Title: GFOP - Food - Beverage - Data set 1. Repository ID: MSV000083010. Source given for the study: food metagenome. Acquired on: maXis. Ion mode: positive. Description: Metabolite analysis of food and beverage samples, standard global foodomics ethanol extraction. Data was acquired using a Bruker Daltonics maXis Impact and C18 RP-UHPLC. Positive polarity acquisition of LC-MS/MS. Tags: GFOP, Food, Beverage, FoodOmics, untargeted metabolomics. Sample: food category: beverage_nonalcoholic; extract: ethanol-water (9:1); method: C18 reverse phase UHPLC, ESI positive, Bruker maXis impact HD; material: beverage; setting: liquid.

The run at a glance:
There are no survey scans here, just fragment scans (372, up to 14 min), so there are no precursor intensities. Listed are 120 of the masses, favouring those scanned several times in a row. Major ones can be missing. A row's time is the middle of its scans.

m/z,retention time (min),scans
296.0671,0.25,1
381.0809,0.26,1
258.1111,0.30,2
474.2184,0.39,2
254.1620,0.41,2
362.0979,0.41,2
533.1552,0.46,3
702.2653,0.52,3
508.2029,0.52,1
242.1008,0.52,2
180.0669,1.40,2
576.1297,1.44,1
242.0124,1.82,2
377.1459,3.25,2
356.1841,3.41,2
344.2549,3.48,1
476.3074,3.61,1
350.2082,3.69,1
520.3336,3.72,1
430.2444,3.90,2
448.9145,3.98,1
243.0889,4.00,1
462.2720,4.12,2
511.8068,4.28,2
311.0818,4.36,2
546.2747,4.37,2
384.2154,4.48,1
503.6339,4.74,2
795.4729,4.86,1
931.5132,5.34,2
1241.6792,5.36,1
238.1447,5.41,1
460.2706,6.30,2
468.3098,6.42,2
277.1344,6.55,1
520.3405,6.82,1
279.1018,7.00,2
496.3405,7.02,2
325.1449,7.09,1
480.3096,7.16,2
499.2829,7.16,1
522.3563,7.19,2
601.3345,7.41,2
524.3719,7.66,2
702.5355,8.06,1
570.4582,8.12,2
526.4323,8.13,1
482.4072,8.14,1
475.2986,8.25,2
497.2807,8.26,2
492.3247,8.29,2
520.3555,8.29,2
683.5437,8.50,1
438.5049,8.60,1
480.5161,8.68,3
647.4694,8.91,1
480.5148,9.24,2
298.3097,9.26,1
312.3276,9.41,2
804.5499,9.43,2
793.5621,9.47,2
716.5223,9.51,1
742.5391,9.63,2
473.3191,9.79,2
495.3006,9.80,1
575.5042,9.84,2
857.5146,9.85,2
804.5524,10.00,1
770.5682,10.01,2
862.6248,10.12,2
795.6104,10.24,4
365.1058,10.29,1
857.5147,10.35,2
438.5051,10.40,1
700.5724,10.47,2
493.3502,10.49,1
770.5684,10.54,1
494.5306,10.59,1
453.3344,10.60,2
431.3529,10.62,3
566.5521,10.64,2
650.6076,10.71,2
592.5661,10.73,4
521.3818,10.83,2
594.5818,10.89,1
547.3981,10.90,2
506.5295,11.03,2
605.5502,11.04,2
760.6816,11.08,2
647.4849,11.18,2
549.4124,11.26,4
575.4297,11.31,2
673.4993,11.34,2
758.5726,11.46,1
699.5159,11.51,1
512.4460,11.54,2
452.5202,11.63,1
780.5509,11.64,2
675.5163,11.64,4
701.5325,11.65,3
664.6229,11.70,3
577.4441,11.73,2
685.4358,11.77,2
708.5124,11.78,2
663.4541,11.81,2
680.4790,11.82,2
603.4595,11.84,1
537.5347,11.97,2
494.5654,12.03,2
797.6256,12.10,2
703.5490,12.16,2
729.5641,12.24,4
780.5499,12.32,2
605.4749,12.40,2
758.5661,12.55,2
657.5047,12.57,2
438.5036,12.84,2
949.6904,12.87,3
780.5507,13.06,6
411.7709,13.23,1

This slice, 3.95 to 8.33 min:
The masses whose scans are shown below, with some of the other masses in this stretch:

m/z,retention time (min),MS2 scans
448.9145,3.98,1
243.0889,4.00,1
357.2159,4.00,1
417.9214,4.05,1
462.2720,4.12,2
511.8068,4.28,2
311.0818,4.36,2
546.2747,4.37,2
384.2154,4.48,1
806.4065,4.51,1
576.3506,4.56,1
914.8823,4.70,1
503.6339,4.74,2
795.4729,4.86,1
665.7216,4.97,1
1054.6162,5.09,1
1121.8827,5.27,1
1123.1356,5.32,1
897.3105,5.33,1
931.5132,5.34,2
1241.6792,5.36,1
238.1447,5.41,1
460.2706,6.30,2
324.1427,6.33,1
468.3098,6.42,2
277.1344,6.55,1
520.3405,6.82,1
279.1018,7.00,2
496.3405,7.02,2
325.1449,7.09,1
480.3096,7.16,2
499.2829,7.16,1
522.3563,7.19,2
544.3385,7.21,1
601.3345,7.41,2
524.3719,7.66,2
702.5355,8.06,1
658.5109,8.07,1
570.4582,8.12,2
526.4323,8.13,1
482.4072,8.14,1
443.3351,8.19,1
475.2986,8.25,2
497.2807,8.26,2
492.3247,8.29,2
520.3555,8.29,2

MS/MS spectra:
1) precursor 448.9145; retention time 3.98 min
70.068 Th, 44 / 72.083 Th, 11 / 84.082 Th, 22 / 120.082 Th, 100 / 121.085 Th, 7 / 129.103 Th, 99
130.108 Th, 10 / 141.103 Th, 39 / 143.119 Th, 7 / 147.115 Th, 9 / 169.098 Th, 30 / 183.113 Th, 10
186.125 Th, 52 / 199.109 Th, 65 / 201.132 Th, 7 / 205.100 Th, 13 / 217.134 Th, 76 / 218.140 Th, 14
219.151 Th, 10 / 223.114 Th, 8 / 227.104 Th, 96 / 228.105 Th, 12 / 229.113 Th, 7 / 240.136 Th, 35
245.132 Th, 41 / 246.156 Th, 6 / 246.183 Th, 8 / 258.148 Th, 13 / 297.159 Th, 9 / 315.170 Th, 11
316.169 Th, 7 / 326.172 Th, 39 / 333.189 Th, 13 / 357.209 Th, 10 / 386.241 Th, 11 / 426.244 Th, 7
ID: Small ions: 120.082 C8H10N+, 84.082 C5H10N+, 72.083 C4H10N+.

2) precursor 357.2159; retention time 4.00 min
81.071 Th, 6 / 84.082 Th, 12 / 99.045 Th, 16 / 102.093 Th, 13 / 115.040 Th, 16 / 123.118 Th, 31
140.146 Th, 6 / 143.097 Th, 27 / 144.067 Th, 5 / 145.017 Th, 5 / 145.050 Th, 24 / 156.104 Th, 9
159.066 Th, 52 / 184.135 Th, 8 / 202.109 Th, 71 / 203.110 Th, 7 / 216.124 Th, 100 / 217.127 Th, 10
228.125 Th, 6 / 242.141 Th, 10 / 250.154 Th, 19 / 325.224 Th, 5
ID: Likely magnesium adduct ion: MgC17H34N2O2Cl+. Estimated probability 0.51.

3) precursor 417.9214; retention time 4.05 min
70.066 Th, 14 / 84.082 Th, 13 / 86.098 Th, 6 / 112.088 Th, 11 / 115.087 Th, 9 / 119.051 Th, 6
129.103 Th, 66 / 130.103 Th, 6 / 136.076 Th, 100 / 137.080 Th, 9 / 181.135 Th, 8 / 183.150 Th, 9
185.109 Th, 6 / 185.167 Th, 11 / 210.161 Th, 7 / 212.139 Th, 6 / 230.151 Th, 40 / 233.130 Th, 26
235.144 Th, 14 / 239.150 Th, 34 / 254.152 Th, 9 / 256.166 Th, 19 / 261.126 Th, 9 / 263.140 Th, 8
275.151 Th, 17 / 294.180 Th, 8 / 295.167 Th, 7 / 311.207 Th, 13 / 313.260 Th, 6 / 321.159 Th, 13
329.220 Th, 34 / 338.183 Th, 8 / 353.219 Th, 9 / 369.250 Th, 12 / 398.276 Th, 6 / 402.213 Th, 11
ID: Small ions: 115.087 C5H11N2O+, 86.098 C5H12N+, 84.082 C5H10N+, 70.066 C4H8N+.

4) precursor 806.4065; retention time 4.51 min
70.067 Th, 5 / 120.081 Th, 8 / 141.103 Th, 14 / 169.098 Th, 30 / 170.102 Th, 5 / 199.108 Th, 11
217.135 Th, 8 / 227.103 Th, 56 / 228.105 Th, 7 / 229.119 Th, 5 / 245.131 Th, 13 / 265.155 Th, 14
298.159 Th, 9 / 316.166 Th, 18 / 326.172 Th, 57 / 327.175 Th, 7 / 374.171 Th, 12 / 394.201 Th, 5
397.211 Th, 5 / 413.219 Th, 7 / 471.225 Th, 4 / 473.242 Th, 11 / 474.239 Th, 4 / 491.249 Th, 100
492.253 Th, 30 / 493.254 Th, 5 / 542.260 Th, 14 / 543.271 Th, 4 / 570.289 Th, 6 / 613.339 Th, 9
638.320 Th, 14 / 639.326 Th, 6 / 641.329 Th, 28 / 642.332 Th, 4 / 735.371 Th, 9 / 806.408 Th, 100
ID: Likely CC(N)C(=O)N1CCCC1C(=O)NC(Cc1ccccc1)C(=O)N1CCCC1C(=O)NC(CCC(=O)O)C(=O)NC(C(=O)NC(Cc1ccccc1)C(=O)O)C(C)C or a close isomer (C41H55N7O10, [M+H]+). Estimated probability 0.74.
Peak assignments: 120.081: C8H10N+; 141.103: C7H13N2O+; 169.098: C8H13N2O2+; 217.135: C13H17N2O+; 245.131: C14H17N2O2+; 806.408: precursor

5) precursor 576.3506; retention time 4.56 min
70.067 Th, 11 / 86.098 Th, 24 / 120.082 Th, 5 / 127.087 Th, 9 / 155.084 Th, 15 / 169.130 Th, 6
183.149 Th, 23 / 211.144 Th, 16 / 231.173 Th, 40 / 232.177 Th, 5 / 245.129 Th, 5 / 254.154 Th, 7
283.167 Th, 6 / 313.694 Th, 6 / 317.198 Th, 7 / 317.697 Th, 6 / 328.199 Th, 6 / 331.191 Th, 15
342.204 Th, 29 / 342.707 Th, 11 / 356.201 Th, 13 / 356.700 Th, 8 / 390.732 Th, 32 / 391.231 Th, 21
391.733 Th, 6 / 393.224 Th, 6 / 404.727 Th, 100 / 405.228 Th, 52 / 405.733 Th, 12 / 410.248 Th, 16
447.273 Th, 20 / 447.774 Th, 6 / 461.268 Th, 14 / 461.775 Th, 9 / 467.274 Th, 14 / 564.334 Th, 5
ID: Best ion formula, uncertain: C28H46N7O6+. The call may need more than this one scan. Estimated probability 0.63.
Peak assignments: 86.098: C5H12N+; 120.082: C8H10N+; 127.087: C6H11N2O+; 155.084: C7H11N2O2+; 231.173: C11H23N2O3+; 328.199: C14H26N5O4+; 393.224: C18H29N6O4+; 410.248: C24H32N3O3+; 447.273: C22H35N6O4+

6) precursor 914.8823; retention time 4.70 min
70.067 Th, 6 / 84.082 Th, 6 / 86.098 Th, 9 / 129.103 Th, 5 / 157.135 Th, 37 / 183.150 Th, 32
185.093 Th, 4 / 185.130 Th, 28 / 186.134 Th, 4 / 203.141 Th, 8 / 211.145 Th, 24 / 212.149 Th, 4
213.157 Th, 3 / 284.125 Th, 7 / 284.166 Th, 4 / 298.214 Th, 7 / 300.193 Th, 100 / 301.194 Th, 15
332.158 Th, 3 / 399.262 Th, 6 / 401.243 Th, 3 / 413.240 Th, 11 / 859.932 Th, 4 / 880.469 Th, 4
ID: Small ions: 86.098 C5H12N+, 84.082 C5H10N+.

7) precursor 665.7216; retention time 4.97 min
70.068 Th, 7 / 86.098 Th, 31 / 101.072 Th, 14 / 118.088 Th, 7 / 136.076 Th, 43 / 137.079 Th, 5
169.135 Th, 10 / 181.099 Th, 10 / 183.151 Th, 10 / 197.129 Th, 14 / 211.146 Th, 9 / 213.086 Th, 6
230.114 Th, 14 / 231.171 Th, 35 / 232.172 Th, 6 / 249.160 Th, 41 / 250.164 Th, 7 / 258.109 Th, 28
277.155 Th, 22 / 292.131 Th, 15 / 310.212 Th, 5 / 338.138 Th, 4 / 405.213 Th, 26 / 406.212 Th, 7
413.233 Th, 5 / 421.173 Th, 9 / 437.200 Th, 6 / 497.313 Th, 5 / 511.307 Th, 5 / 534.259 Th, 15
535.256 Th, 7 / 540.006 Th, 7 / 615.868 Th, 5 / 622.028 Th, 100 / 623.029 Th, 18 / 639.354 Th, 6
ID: Small ions: 118.088 C5H12NO2+, 101.072 C4H9N2O+, 86.098 C5H12N+.

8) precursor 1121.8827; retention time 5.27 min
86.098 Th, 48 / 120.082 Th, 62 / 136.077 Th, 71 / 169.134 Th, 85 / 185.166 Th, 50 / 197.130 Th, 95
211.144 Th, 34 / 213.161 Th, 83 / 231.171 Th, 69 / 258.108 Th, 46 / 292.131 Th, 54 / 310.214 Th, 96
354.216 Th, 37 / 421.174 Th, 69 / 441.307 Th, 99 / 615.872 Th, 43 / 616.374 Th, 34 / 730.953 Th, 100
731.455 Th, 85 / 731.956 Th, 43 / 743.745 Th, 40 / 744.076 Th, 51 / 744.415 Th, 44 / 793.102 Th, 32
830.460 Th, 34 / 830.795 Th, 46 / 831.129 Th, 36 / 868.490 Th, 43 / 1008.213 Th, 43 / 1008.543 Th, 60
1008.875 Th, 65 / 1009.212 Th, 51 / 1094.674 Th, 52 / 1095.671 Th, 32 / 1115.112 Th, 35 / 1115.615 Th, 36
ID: Small ions: 120.082 C8H10N+, 86.098 C5H12N+.

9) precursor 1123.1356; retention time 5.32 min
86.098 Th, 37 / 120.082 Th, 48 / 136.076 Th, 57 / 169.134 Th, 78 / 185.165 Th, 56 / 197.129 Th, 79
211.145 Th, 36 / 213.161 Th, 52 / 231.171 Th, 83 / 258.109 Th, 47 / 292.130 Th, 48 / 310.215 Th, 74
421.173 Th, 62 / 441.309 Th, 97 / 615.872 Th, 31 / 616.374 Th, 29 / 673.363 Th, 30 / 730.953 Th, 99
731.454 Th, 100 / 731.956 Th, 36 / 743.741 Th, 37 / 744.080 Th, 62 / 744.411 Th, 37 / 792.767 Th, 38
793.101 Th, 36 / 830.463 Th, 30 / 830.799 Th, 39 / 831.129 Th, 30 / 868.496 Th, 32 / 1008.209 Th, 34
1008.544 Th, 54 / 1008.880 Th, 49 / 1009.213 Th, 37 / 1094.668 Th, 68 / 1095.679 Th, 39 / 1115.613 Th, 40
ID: Small ions: 120.082 C8H10N+, 86.098 C5H12N+.

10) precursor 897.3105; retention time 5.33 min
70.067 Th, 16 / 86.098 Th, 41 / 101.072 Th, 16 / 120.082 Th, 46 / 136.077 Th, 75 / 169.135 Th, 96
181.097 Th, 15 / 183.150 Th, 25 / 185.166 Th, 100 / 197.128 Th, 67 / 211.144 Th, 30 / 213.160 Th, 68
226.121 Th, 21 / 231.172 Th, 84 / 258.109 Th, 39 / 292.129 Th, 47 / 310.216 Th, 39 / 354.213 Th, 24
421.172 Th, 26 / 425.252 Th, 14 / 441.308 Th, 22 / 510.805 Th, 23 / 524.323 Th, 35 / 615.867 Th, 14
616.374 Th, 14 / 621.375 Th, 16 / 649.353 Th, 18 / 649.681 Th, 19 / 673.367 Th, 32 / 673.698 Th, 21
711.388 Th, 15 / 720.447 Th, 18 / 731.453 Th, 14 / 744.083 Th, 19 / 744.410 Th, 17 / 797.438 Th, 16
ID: Small ions: 120.082 C8H10N+, 101.072 C4H9N2O+, 86.098 C5H12N+.

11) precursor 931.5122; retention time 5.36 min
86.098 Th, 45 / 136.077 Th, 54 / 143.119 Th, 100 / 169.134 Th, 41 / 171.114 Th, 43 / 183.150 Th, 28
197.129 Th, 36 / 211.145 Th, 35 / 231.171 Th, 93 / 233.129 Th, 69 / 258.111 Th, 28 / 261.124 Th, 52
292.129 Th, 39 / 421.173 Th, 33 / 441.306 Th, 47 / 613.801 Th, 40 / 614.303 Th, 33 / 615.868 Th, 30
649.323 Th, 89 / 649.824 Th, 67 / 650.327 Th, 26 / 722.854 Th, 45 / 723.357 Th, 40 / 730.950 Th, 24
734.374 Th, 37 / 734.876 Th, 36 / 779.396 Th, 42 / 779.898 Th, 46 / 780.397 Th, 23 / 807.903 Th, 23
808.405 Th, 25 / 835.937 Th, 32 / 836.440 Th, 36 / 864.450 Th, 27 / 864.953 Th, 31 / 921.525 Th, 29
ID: Small ions: 86.098 C5H12N+.

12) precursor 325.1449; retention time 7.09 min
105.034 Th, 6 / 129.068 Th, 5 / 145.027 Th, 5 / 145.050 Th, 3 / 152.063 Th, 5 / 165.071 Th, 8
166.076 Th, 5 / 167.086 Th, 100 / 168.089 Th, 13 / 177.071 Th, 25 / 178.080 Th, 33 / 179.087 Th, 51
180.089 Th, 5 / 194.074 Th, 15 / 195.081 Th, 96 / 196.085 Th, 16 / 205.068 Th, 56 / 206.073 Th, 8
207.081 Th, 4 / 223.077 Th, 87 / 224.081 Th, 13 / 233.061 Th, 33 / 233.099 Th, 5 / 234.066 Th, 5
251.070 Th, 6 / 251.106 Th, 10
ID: Likely formula C20H20O4 ([M+H]+, ion C20H21O4+). Estimated probability 0.86.
Chance of each structure for C20H20O4 [M+H]+: 0.34 diethyl (E)-2,3-diphenylbut-2-enedioate, CCOC(=O)C(=C(C(=O)OCC)c1ccccc1)c1ccccc1; 0.66 none of these
Peak assignments: 105.034: C7H5O+; 165.071: C13H9+; 167.086: C13H11+; 177.071: C14H9+; 179.087: C14H11+; 195.081: C14H11O+; 207.081: C15H11O+; 223.077: C15H11O2+; 233.099: C17H13O+ loss of C3H8O3; 251.070: C16H11O3+ loss of C4H10O

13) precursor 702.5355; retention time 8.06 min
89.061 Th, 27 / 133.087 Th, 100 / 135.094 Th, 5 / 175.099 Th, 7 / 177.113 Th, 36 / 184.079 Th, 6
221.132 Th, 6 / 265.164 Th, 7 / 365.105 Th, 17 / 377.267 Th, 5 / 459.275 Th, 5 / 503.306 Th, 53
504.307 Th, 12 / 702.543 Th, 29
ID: Best ion formula, uncertain: C35H76NO12+. Estimated probability 0.63.
Chance of each structure for C35H72O12 [M+NH4]+: 0.26 CCCCCCCCCCCCCOCCOCCOCCOCCOCCOCCOCCOCCOCCOCCOCCO; 0.04 CCCCCCCCCCCC(C)OCCOCCOCCOCCOCCOCCOCCOCCOCCOCCOCCO (in silico); 0.70 none of these
Peak assignments: 89.061: C4H9O2+; 133.087: C6H13O3+; 175.099: C8H15O4+; 177.113: C8H17O4+; 503.306: C22H47O12+; 702.543: precursor

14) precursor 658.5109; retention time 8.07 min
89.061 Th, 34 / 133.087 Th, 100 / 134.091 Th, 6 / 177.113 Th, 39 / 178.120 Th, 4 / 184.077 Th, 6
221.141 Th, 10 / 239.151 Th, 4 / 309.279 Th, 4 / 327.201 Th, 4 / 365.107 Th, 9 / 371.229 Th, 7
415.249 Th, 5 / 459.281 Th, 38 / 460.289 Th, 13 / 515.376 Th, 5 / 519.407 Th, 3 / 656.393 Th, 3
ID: Likely formula C33H68O11 ([M+NH4]+, ion C33H72NO11+). Estimated probability 0.89.
Chance of each structure for C33H68O11 [M+NH4]+: 0.13 CCCCCCCCCCCC(C)OCCOCCOCCOCCOCCOCCOCCOCCOCCOCCO; 0.11 C13-Alcohol-10-ethoxylate, CCCCCCCCCCCCCOCCOCCOCCOCCOCCOCCOCCOCCOCCOCCO; 0.76 none of these
Peak assignments: 89.061: C4H9O2+; 133.087: C6H13O3+; 177.113: C8H17O4+; 184.077: C12H10NO+; 221.141: C10H21O5+; 309.279: C20H37O2+; 371.229: C16H35O9+; 459.281: C20H43O11+

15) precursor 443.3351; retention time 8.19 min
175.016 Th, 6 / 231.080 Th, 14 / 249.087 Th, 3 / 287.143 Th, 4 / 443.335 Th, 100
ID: Composition C23H48NaO6+; not identified further. Another ion of the same compound would help confirm this.

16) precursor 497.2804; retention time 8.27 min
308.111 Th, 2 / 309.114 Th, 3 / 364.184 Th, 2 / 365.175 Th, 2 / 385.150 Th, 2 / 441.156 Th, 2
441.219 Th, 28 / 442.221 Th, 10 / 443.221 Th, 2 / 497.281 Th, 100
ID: Best ion formula, uncertain: C32H37N2O3+. A better scan would help confirm this. Estimated probability 0.85.
Peak assignments: 308.111: C22H14NO+; 441.219: C28H29N2O3+ loss of C4H8; 497.281: precursor

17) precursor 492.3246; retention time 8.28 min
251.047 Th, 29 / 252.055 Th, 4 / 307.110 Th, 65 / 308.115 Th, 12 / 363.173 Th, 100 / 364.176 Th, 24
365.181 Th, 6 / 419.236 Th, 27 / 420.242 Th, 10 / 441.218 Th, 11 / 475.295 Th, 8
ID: Tentatively bis(2,4-ditert-butylphenyl) hydrogen phosphate, CC(C)(C)c1ccc(OP(=O)(O)Oc2ccc(C(C)(C)C)cc2C(C)(C)C)c(C(C)(C)C)c1 (C28H43O4P, [M+NH4]+). Estimated probability 0.63.
Chance of each structure for C28H43O4P [M+NH4]+: 0.63 bis(2,4-ditert-butylphenyl) hydrogen phosphate, CC(C)(C)c1ccc(OP(=O)(O)Oc2ccc(C(C)(C)C)cc2C(C)(C)C)c(C(C)(C)C)c1; 0.04 bis(2,6-ditert-butylphenyl) hydrogen phosphate, CC(C)(C)c1cccc(C(C)(C)C)c1OP(=O)(O)Oc1c(C(C)(C)C)cccc1C(C)(C)C; 0.03 bis(3,5-ditert-butylphenyl) hydrogen phosphate, CC(C)(C)c1cc(OP(=O)(O)Oc2cc(C(C)(C)C)cc(C(C)(C)C)c2)cc(C(C)(C)C)c1; 0.30 none of these
Peak assignments: 251.047: C12H12O4P+; 307.110: C16H20O4P+; 363.173: C20H28O4P+; 419.236: C24H36O4P+ loss of C4H11N

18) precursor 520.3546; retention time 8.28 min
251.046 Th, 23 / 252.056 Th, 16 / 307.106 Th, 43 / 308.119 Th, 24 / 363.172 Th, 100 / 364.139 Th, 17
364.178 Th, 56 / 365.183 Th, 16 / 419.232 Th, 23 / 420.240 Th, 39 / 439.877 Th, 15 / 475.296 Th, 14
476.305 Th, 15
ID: Tentatively bis(2,4-ditert-butylphenyl) ethyl phosphate, CCOP(=O)(Oc1ccc(C(C)(C)C)cc1C(C)(C)C)Oc1ccc(C(C)(C)C)cc1C(C)(C)C (C30H47O4P, [M+NH4]+).

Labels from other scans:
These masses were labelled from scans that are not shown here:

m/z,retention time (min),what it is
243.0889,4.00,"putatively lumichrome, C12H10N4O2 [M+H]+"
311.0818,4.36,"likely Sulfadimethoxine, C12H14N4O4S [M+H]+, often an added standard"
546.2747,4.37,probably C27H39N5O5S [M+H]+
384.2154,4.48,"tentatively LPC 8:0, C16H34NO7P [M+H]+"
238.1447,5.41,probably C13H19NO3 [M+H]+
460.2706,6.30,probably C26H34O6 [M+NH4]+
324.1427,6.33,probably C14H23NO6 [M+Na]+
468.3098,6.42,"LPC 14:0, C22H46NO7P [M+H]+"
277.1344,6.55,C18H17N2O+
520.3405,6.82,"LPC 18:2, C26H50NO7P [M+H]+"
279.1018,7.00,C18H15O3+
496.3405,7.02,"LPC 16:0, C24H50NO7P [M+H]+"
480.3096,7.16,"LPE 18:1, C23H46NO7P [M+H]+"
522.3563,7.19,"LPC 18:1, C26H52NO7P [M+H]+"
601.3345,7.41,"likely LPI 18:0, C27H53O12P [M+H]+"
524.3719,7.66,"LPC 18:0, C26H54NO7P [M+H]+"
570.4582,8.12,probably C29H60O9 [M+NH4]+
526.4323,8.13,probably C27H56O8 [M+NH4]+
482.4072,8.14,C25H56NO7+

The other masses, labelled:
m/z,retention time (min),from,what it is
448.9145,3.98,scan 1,no label
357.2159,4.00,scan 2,probably a magnesium adduct ion
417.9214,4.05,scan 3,no label
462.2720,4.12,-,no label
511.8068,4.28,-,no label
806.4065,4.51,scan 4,"likely CC(N)C(=O)N1CCCC1C(=O)NC(Cc1ccccc1)C(=O)N1CCCC1C(=O)NC(CCC(=O)O)C(=O)NC(C(=O)NC(Cc1ccccc1)C(=O)O)C(C)C or an isomer, C41H55N7O10 [M+H]+"
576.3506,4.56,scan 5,tentatively C28H46N7O6+
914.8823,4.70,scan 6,no label
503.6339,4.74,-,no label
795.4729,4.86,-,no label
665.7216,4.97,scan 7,no label
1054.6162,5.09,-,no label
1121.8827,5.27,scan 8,no label
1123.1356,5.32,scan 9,no label
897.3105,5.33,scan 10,no label
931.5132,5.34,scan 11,no label
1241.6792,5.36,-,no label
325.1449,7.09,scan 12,probably C20H20O4 [M+H]+
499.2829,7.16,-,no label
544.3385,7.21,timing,probably [M+Na]+ of the molecule that gives 522.3563 (LPC 18:1)
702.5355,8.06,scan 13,tentatively C35H76NO12+
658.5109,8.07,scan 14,probably C33H68O11 [M+NH4]+
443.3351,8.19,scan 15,probably C23H48NaO6+
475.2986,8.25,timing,"probably [M+H]+ of the molecule that gives 492.3247 (C28H43O4P), usually a lab contaminant"
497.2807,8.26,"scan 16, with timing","tentatively C32H37N2O3+, though it may just be [M+Na]+ of the molecule that gives 492.3247 (C28H43O4P), usually a lab contaminant"
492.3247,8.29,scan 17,"tentatively bis(2,4-ditert-butylphenyl) hydrogen phosphate, C28H43O4P [M+NH4]+, usually a lab contaminant"
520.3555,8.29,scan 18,"tentatively bis(2,4-ditert-butylphenyl) ethyl phosphate, C30H47O4P [M+NH4]+, usually a lab contaminant"

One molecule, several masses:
- At 7.19 min, 2 masses probably come from one molecule, LPC 18:1 (C26H52NO7P): 522.3563 [M+H]+ and 544.3385 [M+Na]+.
- At 8.29 min, 2 masses probably come from one molecule, tentatively bis(2,4-ditert-butylphenyl) hydrogen phosphate (C28H43O4P), usually a lab contaminant: 492.3247 [M+NH4]+ and 475.2986 [M+H]+.